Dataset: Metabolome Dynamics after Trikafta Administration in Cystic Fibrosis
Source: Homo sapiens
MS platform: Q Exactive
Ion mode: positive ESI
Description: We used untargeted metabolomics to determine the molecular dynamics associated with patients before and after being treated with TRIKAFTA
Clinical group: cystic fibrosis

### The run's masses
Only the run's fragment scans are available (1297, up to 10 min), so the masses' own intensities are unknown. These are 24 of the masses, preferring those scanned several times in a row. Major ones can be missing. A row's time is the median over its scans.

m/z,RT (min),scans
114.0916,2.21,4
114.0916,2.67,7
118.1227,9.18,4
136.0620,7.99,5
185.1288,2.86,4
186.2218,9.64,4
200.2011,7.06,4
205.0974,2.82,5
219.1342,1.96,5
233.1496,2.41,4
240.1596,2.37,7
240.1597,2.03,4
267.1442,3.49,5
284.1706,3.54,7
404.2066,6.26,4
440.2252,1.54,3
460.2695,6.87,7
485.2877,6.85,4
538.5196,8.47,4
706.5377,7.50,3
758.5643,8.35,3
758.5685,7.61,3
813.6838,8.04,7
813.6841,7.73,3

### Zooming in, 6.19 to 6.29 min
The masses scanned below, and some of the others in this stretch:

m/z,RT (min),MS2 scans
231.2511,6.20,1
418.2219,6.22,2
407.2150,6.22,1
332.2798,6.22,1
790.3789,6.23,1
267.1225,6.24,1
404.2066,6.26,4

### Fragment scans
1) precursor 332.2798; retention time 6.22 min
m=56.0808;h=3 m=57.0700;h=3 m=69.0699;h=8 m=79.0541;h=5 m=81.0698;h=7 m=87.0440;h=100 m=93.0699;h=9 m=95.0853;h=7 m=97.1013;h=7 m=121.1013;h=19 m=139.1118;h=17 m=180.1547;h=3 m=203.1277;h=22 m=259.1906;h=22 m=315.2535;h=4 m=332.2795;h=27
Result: The ion is C18H38NO4+.
Assigned peaks:
  332.2795 precursor
  315.2535 C18H35O4+
  259.1906 C14H27O4+
  203.1277 C10H19O4+
  139.1118 C9H15O+
  121.1013 C9H13+
  97.1013 C7H13+
  95.0853 C7H11+
  93.0699 C7H9+
  87.0440 C4H7O2+
  81.0698 C6H9+
  79.0541 C6H7+
  69.0699 C5H9+

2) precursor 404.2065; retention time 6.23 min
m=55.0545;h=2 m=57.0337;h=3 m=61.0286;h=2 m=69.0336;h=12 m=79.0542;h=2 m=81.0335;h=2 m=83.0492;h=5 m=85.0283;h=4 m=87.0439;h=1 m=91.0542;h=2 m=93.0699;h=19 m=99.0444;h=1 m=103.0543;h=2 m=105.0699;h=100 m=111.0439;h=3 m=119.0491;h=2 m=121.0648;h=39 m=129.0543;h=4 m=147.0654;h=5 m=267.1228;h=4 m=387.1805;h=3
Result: Ion C22H30NO6+, likely [M+NH4]+ of C22H26O6; structure open.
Structure candidates for C22H26O6 [M+NH4]+, most likely first:
  Cc1ccc(C2OC3COC(c4ccc(C)cc4)OC3C(C(O)CO)O2)cc1 (0.47)
  Cc1ccc(C2OCC(C(O)C(O)C3COC(c4ccc(C)cc4)O3)O2)cc1 (0.09)
  Cc1ccccc1C1OC2COC(c3ccccc3C)OC2C(C(O)CO)O1 (0.04)
  Cc1ccc(C2OCC(C3OC(c4ccc(C)cc4)OC3C(O)CO)O2)cc1 (0.03)
  something else (0.37)
Assigned peaks:
  267.1228 C14H19O5+
  147.0654 C6H11O4+
  129.0543 C6H9O3+
  121.0648 C8H9O+
  105.0699 C8H9+
  93.0699 C7H9+
  85.0283 C4H5O2+
  83.0492 C5H7O+
  69.0336 C4H5O+

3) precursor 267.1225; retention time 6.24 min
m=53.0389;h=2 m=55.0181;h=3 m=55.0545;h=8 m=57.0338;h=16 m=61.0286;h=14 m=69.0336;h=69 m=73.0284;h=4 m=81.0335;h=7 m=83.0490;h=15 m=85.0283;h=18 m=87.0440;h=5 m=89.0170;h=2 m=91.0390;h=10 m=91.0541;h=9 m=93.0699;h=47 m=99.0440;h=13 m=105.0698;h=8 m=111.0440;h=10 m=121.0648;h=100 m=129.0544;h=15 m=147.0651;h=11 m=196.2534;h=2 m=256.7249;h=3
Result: The ion is C14H19O5+.
Structure candidates for C14H20O6 [M+H-H2O]+, most likely first:
  Cc1ccc(C2OC(CO)C(O)C(C(O)CO)O2)cc1 (0.06)
  Cc1ccc(C2OCC(O)C(C(O)C(O)CO)O2)cc1 (0.06)
  something else (0.88)
Assigned peaks:
  147.0651 C6H11O4+
  129.0544 C6H9O3+
  121.0648 C8H9O+
  111.0440 C6H7O2+
  105.0698 C8H9+
  99.0440 C5H7O2+
  93.0699 C7H9+
  91.0541 C7H7+
  91.0390 C3H7O3+
  87.0440 C4H7O2+
  85.0283 C4H5O2+
  83.0490 C5H7O+
  81.0335 C5H5O+
  69.0336 C4H5O+
  61.0286 C2H5O2+
  57.0338 C3H5O+
  55.0545 C4H7+

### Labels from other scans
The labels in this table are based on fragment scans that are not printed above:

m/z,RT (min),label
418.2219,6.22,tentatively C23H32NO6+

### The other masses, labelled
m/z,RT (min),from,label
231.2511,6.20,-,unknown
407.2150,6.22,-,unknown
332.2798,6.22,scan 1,C18H38NO4+
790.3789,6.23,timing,probably [2M+NH4]+ of the molecule that gives 404.2066 (C22H26O6)
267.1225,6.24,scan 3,C14H19O5+
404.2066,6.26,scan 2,probably C22H26O6 [M+NH4]+

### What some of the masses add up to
- At 6.26 min, 2 masses probably come from one molecule, C22H26O6: 404.2066 [M+NH4]+ and 790.3789 [2M+NH4]+.